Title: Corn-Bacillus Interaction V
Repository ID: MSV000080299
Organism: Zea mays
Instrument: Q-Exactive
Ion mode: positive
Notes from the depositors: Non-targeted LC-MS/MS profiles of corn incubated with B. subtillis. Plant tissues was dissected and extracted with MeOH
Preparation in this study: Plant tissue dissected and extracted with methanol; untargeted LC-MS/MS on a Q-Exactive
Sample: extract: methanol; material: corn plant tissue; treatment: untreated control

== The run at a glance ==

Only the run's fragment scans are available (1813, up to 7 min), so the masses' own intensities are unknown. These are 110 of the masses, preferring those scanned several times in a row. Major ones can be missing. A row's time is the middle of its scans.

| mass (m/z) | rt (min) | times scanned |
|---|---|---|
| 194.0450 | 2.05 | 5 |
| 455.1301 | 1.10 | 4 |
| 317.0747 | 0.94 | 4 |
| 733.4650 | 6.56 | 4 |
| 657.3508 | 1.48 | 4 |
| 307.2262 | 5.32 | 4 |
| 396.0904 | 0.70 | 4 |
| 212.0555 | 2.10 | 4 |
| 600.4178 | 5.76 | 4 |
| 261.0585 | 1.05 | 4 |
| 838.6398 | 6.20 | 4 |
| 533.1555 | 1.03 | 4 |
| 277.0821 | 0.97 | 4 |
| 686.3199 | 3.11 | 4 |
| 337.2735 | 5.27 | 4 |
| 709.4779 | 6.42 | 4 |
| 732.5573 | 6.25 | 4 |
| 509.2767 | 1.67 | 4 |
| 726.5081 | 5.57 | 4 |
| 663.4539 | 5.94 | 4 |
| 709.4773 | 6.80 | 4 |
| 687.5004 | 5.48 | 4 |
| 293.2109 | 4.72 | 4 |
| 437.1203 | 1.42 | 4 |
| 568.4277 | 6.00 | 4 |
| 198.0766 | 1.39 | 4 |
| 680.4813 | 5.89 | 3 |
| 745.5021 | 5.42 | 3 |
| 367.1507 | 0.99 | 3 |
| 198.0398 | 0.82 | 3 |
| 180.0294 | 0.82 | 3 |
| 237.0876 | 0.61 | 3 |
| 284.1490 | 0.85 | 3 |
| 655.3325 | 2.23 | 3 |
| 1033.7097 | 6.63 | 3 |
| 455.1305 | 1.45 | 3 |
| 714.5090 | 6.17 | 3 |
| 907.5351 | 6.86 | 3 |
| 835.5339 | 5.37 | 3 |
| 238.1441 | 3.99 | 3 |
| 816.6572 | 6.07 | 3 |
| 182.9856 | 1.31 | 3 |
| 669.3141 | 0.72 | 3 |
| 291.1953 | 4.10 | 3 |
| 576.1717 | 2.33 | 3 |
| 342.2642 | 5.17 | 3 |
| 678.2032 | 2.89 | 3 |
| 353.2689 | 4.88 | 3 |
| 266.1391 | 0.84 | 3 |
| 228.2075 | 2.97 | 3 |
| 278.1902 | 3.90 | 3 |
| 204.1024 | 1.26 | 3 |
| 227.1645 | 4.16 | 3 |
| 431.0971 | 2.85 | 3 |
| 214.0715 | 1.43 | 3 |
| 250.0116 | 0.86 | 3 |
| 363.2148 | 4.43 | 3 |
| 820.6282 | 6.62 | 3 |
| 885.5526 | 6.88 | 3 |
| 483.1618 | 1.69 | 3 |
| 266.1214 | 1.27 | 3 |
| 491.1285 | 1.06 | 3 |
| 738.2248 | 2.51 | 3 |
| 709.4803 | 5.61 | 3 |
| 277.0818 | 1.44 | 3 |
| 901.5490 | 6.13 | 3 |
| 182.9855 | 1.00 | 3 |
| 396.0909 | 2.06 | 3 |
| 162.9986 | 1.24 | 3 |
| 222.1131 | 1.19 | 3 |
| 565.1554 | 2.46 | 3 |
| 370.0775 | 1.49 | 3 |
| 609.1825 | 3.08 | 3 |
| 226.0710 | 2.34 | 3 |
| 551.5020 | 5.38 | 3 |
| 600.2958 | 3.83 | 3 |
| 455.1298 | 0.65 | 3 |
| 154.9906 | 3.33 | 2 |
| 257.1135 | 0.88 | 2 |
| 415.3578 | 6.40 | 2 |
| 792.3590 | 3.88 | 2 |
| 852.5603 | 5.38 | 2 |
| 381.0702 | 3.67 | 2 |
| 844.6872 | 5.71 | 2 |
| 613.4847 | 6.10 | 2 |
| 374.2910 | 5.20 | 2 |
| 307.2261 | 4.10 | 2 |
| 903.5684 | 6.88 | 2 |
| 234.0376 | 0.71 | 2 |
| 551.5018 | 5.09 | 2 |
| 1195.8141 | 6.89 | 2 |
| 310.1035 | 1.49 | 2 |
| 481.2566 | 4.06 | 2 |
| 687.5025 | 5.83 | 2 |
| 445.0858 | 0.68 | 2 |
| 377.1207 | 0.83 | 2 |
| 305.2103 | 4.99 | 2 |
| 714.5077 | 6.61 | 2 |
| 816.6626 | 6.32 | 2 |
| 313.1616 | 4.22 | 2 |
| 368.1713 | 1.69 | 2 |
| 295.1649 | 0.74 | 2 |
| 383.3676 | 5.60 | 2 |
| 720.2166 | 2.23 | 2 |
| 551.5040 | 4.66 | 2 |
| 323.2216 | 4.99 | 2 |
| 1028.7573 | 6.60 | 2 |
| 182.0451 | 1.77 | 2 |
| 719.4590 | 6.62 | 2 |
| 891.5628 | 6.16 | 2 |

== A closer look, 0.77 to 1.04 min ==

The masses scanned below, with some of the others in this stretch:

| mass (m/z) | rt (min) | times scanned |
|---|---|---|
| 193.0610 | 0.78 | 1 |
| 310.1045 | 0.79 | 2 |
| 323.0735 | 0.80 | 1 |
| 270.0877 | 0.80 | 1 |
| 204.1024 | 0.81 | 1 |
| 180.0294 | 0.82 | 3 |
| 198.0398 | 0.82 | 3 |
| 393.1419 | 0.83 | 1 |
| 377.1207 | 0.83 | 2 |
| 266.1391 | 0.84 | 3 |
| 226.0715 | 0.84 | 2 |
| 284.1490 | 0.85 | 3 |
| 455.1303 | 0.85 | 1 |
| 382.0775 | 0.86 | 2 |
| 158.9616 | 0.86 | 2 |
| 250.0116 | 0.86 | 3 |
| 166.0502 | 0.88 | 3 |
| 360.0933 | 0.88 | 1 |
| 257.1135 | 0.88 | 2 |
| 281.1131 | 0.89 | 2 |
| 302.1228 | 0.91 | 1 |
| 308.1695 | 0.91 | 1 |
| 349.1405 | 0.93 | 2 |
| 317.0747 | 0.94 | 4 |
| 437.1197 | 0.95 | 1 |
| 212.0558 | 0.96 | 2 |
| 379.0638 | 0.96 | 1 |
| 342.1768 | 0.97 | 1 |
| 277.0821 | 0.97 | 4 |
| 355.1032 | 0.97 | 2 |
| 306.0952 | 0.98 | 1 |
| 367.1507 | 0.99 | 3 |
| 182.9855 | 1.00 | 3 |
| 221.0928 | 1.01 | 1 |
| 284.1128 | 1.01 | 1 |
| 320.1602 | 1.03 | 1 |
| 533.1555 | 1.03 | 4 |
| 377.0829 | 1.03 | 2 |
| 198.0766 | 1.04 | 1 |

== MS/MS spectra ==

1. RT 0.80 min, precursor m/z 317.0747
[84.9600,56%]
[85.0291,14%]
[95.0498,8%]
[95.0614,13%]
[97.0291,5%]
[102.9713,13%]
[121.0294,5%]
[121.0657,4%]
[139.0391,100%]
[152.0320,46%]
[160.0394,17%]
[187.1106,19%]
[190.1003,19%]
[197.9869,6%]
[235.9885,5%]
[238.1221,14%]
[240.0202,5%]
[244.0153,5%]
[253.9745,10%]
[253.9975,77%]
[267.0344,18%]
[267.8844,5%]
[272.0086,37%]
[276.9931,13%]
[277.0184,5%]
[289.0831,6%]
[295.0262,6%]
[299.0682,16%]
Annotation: Fragments with one fitting formula: 139.0391 C7H7O3+, 97.0291 C5H5O2+, 95.0498 C6H7O+, 85.0291 C4H5O2+. No confident formula. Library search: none.

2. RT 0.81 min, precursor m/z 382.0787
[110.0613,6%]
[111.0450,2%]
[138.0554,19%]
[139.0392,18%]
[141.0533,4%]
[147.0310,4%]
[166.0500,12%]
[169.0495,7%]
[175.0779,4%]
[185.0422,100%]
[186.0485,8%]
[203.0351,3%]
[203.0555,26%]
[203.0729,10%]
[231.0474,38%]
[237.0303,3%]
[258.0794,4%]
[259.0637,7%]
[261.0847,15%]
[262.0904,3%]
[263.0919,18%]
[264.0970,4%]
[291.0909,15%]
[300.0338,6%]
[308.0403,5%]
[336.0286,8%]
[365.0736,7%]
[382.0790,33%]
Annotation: Fragments with one fitting formula: 139.0392 C7H7O3+, 138.0554 C7H8NO2+. No confident formula. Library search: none.

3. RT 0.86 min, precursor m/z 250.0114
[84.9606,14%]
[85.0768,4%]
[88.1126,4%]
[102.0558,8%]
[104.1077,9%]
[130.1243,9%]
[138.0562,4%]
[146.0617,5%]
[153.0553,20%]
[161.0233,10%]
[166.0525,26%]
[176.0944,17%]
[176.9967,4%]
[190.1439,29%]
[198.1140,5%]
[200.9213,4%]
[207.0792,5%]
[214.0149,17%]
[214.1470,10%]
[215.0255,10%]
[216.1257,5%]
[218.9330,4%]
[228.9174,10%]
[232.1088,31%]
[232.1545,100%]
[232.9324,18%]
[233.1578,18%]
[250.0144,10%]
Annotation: Ion formula probably C9H9KNO5+. This ion alone may not settle the call. Some main peaks are unassigned, so the spectrum may be mixed.

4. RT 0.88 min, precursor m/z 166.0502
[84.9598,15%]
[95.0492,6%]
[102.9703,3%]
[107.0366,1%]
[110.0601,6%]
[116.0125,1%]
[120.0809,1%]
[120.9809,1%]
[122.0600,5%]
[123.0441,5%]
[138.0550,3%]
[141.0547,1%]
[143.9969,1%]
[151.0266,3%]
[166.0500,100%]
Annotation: Composition C8H8NO3+; not identified further. May be an in-source fragment.
Assigned peaks:
  95.0492: C6H7O+ loss of C2HNO2
  110.0601: C6H8NO+ loss of C2O2
  122.0600: C7H8NO+ loss of CO2
  123.0441: C7H7O2+ loss of HNCO
  138.0550: C7H8NO2+ loss of CO
  151.0266: C7H5NO3+•
  166.0500: C8H8NO3+ precursor

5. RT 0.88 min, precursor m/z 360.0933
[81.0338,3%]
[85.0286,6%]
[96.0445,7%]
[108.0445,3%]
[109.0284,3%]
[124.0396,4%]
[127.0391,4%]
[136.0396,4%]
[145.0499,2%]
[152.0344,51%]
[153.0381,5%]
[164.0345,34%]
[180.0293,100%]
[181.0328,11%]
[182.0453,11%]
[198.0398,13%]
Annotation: Tentatively TRIBOA-glucoside, O=C1C(OC2OC(CO)C(O)C(O)C2O)Oc2cc(O)ccc2N1O or a related isomer (C14H17NO10, [M+H]+).
Assigned peaks:
  85.0286: C4H5O2+
  96.0445: C5H6NO+
  124.0396: C6H6NO2+
  136.0396: C7H6NO2+
  152.0344: C7H6NO3+
  164.0345: C8H6NO3+
  180.0293: C8H6NO4+
  182.0453: C8H8NO4+
  198.0398: C8H8NO5+

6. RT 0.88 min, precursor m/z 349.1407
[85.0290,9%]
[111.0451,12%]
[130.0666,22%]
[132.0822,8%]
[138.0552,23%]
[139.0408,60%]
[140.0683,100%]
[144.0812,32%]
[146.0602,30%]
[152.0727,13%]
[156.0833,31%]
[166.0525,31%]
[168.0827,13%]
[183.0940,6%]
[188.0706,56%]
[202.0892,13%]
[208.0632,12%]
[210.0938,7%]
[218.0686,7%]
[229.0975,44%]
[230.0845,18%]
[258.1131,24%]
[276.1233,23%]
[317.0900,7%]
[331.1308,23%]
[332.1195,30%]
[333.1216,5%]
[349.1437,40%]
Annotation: Ion formula probably C17H21N2O6+.
Assigned peaks:
  85.0290: C4H5O2+
  111.0451: C6H7O2+
  138.0552: C7H8NO2+
  144.0812: C10H10N+
  146.0602: C9H8NO+
  166.0525: C11H6N2+•
  188.0706: C11H10NO2+
  229.0975: C13H13N2O2+
  230.0845: C16H10N2+•
  258.1131: C15H16NO3+ loss of C2H5NO3
  276.1233: C15H18NO4+ loss of C2H3NO2
  331.1308: C17H19N2O5+ loss of H2O
  349.1437: C17H21N2O6+ precursor

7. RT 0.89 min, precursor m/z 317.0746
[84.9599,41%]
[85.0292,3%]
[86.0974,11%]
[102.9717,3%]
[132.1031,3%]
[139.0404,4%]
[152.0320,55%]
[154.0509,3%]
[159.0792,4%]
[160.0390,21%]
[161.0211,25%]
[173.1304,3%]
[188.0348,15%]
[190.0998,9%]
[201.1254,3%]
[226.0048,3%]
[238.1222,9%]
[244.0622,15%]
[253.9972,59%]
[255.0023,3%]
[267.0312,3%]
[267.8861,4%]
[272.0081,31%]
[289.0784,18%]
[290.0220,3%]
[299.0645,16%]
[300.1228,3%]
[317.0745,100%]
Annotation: Neutral losses: H2O to 299.0645. Fragments with one fitting formula: 86.0974 C5H12N+. Often a marker: 86.0974 (leucine or isoleucine immonium); isomers are possible. No confident formula. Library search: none.

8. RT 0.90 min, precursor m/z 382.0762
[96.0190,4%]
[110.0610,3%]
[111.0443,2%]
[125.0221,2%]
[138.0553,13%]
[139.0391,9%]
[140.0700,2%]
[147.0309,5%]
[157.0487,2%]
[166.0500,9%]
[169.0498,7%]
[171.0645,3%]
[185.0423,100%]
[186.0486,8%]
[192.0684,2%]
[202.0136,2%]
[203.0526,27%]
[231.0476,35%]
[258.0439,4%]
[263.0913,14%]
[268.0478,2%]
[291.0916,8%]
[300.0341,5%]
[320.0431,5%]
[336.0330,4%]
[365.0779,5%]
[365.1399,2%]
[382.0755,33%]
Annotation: Ion formula probably C14H17NNaO10+. This ion alone may not settle the call.
Assigned peaks:
  138.0553: C7H8NO2+
  139.0391: C7H7O3+
  166.0500: C8H8NO3+
  169.0498: C8H9O4+
  185.0423: C6H10NaO5+
  203.0526: C6H12NaO6+
  231.0476: C7H12NaO7+
  382.0755: C14H17NNaO10+ precursor

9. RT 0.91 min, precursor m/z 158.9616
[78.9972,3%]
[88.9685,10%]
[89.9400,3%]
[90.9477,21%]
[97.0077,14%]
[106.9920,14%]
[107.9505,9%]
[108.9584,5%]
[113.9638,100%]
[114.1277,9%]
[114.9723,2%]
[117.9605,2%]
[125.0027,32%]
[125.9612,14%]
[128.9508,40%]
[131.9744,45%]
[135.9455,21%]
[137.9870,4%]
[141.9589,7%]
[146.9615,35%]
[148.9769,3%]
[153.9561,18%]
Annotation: Likely salt cluster ion.

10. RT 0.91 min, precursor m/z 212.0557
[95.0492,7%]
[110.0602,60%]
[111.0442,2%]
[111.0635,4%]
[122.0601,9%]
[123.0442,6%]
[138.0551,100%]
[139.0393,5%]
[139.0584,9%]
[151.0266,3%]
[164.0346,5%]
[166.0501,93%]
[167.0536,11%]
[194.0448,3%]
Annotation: Likely DIMBOA, COc1ccc2c(c1)OC(O)C(=O)N2O (C9H9NO5, [M+H]+).
Ranked candidates for C9H9NO5 [M+H]+:
  0.78 DIMBOA, COc1ccc2c(c1)OC(O)C(=O)N2O
  0.22 none of these
Assigned peaks:
  95.0492: C6H7O+
  110.0602: C6H8NO+
  122.0601: C7H8NO+ loss of C2H2O4
  123.0442: C7H7O2+ loss of C2H3NO3
  138.0551: C7H8NO2+ loss of C2H2O3
  139.0393: C7H7O3+ loss of C2H3NO2
  164.0346: C8H6NO3+ loss of CH4O2
  166.0501: C8H8NO3+ loss of CH2O2

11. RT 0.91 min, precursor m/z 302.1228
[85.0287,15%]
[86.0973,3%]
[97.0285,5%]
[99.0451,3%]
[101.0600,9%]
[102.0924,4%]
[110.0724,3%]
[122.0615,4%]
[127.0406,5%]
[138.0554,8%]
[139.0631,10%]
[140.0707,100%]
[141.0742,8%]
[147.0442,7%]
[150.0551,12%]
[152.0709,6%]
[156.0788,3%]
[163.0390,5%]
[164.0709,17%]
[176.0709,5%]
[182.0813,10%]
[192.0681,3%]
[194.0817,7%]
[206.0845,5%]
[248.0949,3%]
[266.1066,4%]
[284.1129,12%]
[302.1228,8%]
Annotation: Ion C13H20NO7+, likely [M+H]+ of C13H19NO7; structure open.
Ranked candidates for C13H19NO7 [M+H]+:
  0.38 COc1ccc(NC2OC(CO)C(O)C(O)C2O)c(O)c1
  0.62 none of these
Assigned peaks:
  85.0287: C4H5O2+
  97.0285: C5H5O2+
  101.0600: C5H9O2+
  138.0554: C7H8NO2+
  140.0707: C7H10NO2+
  147.0442: C9H7O2+
  150.0551: C8H8NO2+
  152.0709: C8H10NO2+
  163.0390: C9H7O3+
  164.0709: C9H10NO2+
  176.0709: C10H10NO2+
  182.0813: C9H12NO3+
  194.0817: C10H12NO3+
  284.1129: C13H18NO6+ loss of H2O
  302.1228: C13H20NO7+ precursor

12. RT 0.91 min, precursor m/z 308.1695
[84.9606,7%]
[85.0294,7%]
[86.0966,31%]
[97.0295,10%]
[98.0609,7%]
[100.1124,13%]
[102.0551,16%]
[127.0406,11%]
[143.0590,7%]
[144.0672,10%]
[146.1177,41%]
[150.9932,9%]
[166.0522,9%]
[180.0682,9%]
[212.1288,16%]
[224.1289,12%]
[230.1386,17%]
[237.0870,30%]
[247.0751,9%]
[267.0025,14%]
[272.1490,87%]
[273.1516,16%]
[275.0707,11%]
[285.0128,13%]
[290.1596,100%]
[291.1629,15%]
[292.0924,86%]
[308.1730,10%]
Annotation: Ion C13H26NO7+, likely [M+H]+ of C13H25NO7; structure open. Class: Carboxylic acids and derivatives. This scan alone may not settle the call.
Assigned peaks:
  85.0294: C4H5O2+
  86.0966: C5H12N+
  98.0609: C5H8NO+
  100.1124: C6H14N+
  102.0551: C4H8NO2+
  146.1177: C7H16NO2+
  212.1288: C11H18NO3+
  224.1289: C12H18NO3+
  230.1386: C11H20NO4+ loss of C2H6O3
  272.1490: C13H22NO5+ loss of 2 H2O
  290.1596: C13H24NO6+ loss of H2O
  308.1730: C13H26NO7+ precursor

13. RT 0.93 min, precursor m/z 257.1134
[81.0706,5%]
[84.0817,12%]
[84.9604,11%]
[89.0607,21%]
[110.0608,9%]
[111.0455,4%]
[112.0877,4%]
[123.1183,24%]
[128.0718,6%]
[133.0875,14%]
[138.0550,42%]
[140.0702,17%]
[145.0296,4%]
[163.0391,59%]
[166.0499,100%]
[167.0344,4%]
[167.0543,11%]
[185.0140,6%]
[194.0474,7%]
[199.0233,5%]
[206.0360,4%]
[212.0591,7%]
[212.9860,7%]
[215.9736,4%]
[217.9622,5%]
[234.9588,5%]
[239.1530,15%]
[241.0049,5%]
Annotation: Ion formula probably C11H17N2O5+. This scan alone may not settle the call.
Assigned peaks:
  81.0706: C6H9+
  84.0817: C5H10N+
  89.0607: C4H9O2+
  110.0608: C6H8NO+
  138.0550: C7H8NO2+
  140.0702: C7H10NO2+
  163.0391: C9H7O3+
  166.0499: C8H8NO3+ loss of C3H9NO2

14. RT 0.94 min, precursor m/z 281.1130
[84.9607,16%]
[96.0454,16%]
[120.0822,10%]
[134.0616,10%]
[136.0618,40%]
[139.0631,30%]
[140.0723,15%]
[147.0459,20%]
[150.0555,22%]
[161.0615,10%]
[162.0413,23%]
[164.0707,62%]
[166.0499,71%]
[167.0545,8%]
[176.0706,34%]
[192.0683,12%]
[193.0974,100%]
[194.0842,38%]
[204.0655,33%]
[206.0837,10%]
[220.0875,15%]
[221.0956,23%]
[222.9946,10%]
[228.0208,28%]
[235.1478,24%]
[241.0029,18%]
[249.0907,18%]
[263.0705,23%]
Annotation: Ion formula probably C13H17N2O5+.
Assigned peaks:
  96.0454: C5H6NO+
  139.0631: C7H9NO2+•
  150.0555: C8H8NO2+
  164.0707: C9H10NO2+
  166.0499: C8H8NO3+
  176.0706: C10H10NO2+
  192.0683: C13H8N2+•
  193.0974: C10H13N2O2+ loss of C3H4O3
  204.0655: C11H10NO3+ loss of C2H7NO2

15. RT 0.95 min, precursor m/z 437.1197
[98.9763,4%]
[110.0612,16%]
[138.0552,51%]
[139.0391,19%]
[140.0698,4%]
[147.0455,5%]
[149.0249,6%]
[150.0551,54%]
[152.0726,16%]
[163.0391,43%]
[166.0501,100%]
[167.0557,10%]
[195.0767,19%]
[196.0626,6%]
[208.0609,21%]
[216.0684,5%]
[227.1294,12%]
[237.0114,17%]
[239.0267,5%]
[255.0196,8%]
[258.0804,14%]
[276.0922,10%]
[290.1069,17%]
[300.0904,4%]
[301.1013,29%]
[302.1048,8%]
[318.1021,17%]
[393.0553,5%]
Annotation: Fragments with one fitting formula: 139.0391 C7H7O3+, 138.0552 C7H8NO2+. No confident formula. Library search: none.

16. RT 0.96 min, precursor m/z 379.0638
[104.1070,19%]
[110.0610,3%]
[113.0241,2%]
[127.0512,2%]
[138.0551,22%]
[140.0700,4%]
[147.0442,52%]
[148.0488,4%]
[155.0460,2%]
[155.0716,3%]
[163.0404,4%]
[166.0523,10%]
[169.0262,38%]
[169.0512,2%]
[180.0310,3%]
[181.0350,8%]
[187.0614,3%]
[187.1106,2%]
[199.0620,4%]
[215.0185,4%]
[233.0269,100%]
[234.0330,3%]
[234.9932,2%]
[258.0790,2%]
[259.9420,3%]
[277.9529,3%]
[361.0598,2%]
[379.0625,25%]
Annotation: Ion formula probably C15H16NaO10+. This ion alone may not settle the call.
Assigned peaks:
  147.0442: C9H7O2+
  169.0262: C9H6NaO2+
  181.0350: C5H9O7+
  233.0269: C6H10NaO8+
  379.0625: C15H16NaO10+ precursor

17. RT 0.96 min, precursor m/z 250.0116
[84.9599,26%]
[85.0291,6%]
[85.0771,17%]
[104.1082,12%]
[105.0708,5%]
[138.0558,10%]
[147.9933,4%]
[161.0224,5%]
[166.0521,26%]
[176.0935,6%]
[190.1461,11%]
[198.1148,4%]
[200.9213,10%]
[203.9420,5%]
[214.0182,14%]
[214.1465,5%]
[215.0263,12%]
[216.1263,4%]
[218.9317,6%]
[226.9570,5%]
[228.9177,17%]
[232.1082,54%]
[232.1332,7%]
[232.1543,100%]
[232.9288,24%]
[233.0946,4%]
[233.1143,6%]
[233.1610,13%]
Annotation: Ion formula probably C9H9KNO5+. This ion alone may not settle the call. Some main peaks are unassigned, so the spectrum may be mixed.

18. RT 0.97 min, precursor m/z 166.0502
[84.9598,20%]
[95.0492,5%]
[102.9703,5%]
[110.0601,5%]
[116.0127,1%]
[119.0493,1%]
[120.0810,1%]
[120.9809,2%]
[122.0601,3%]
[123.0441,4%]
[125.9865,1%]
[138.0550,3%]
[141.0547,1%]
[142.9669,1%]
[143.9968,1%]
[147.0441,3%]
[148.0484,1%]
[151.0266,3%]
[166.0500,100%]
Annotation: Composition C8H8NO3+; not identified further. May be an in-source fragment.

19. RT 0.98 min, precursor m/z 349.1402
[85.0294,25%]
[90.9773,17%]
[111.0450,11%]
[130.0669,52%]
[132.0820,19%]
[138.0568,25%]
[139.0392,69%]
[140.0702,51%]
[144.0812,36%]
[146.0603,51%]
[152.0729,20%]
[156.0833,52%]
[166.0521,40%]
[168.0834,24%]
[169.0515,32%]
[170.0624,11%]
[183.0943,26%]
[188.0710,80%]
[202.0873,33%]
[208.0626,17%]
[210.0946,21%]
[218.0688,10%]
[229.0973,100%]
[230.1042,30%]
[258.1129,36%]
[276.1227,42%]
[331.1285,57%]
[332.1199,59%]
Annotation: Neutral losses: H2O to 331.1285, C8H13NO5 to 146.0603. Fragments with one fitting formula: 144.0812 C10H10N+, 139.0392 C7H7O3+, 111.0450 C6H7O2+. No confident formula. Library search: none.

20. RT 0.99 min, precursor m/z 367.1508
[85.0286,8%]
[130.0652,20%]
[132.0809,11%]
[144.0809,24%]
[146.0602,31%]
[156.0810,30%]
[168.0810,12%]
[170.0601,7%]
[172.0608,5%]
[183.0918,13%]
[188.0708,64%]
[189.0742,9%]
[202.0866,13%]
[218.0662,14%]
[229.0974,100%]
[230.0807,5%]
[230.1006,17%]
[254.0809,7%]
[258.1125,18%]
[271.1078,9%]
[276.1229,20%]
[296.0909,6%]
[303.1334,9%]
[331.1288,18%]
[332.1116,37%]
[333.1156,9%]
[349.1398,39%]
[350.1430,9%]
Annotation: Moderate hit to 1-beta-D-Glucopyranosyl-L-tryptophan, NC(Cc1cn(C2OC(CO)C(O)C(O)C2O)c2ccccc12)C(=O)O; C17H22N2O7 as [M+H]+. The formula is firmer than the structure.
Assigned peaks:
  85.0286: C4H5O2+
  130.0652: C9H8N+
  132.0809: C9H10N+
  144.0809: C10H10N+
  146.0602: C9H8NO+
  156.0810: C11H10N+
  168.0810: C12H10N+
  170.0601: C11H8NO+
  172.0608: C7H10NO4+
  183.0918: C12H11N2+
  188.0708: C11H10NO2+
  202.0866: C12H12NO2+
  218.0662: C8H12NO6+
  229.0974: C13H13N2O2+
  230.0807: C13H12NO3+
  258.1125: C15H16NO3+
  276.1229: C15H18NO4+ loss of C2H5NO3
  303.1334: C16H19N2O4+ loss of CH2O2 + H2O
  332.1116: C17H18NO6+ loss of H2O + NH3

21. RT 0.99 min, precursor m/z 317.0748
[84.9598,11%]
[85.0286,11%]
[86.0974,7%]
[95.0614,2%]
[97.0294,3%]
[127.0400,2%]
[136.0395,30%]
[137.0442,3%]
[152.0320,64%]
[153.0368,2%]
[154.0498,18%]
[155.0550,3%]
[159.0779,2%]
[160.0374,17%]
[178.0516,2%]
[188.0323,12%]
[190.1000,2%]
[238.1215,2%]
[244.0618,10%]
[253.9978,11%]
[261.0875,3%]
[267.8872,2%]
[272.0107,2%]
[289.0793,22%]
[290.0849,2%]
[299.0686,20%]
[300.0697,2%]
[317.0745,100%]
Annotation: Neutral losses: CO to 289.0793, C5H7NO3 to 188.0323. Fragments with one fitting formula: 86.0974 C5H12N+, 85.0286 C4H5O2+. Formula candidates: C8H18N2O9P+ 0.09. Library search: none.

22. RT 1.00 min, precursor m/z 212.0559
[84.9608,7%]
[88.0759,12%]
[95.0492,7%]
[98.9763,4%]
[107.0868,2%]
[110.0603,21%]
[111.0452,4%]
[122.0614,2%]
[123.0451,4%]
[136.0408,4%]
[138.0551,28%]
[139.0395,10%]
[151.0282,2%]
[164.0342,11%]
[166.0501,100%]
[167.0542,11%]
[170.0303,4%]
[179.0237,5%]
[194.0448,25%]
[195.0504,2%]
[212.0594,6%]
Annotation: Likely DIMBOA, COc1ccc2c(c1)OC(O)C(=O)N2O (C9H9NO5, [M+H]+).
Ranked candidates for C9H9NO5 [M+H]+:
  0.76 DIMBOA, COc1ccc2c(c1)OC(O)C(=O)N2O
  0.24 none of these
Assigned peaks:
  95.0492: C6H7O+
  110.0603: C6H8NO+
  138.0551: C7H8NO2+ loss of C2H2O3
  139.0395: C7H7O3+ loss of C2H3NO2
  164.0342: C8H6NO3+ loss of CH4O2
  166.0501: C8H8NO3+ loss of CH2O2
  194.0448: C9H8NO4+ loss of H2O

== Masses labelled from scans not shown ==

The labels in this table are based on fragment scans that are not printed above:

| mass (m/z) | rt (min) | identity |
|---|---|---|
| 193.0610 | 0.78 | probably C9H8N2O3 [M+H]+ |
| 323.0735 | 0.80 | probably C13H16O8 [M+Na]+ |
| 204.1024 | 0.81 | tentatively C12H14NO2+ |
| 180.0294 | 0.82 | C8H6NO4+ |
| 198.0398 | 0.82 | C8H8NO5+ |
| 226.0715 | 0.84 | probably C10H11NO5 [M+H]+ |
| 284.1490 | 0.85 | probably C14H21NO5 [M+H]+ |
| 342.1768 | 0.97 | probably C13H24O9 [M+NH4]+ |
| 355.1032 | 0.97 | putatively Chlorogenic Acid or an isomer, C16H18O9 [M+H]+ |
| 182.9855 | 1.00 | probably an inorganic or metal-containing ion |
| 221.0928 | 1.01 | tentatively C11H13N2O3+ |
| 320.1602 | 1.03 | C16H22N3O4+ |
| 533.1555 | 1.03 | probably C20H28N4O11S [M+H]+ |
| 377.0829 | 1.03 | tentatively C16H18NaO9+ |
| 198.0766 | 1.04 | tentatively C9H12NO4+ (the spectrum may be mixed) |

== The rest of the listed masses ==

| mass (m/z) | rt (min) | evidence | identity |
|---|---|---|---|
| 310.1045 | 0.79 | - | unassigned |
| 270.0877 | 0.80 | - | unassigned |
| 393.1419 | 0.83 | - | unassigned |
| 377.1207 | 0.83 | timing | probably [M+NH4]+ of the molecule that gives 360.0933 (tentatively TRIBOA-glucoside or an isomer) |
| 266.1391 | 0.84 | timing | probably [M+H-H2O]+ of the molecule that gives 284.1490 (C14H21NO5) |
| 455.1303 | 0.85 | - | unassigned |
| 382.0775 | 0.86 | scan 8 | tentatively C14H17NNaO10+ |
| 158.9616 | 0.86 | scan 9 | probably a salt cluster ion |
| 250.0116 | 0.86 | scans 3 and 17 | tentatively C9H9KNO5+ (the spectrum may be mixed) |
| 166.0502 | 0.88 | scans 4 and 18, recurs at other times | probably C8H8NO3+ (perhaps background, or a peak's tail) |
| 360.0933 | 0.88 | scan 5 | tentatively TRIBOA-glucoside or an isomer, C14H17NO10 [M+H]+ |
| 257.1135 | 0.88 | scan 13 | tentatively C11H17N2O5+ |
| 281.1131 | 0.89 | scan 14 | tentatively C13H17N2O5+ |
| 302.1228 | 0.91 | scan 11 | probably C13H19NO7 [M+H]+ |
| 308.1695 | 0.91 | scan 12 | probably C13H25NO7 [M+H]+ |
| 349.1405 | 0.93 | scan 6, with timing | probably [M+H-H2O]+ of the molecule that gives 367.1507 (tentatively 1-beta-D-Glucopyranosyl-L-tryptophan or an isomer) |
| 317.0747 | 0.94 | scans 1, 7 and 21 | unassigned |
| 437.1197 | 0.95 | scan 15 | unassigned |
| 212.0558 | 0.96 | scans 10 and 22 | likely DIMBOA, C9H9NO5 [M+H]+ |
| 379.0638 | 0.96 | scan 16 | tentatively C15H16NaO10+ |
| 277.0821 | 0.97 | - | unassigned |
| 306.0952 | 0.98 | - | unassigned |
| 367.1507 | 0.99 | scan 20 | tentatively 1-beta-D-Glucopyranosyl-L-tryptophan or an isomer, C17H22N2O7 [M+H]+ |
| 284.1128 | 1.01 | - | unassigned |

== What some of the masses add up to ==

- At 0.85 min, 2 masses probably come from one molecule, C14H21NO5: 284.1490 [M+H]+ and 266.1391 [M+H-H2O]+.
- At 0.88 min, 2 masses probably come from one molecule, tentatively TRIBOA-glucoside or an isomer (C14H17NO10): 360.0933 [M+H]+ and 377.1207 [M+NH4]+.
- At 0.99 min, 2 masses probably come from one molecule, tentatively 1-beta-D-Glucopyranosyl-L-tryptophan or an isomer (C17H22N2O7): 367.1507 [M+H]+ and 349.1405 [M+H-H2O]+.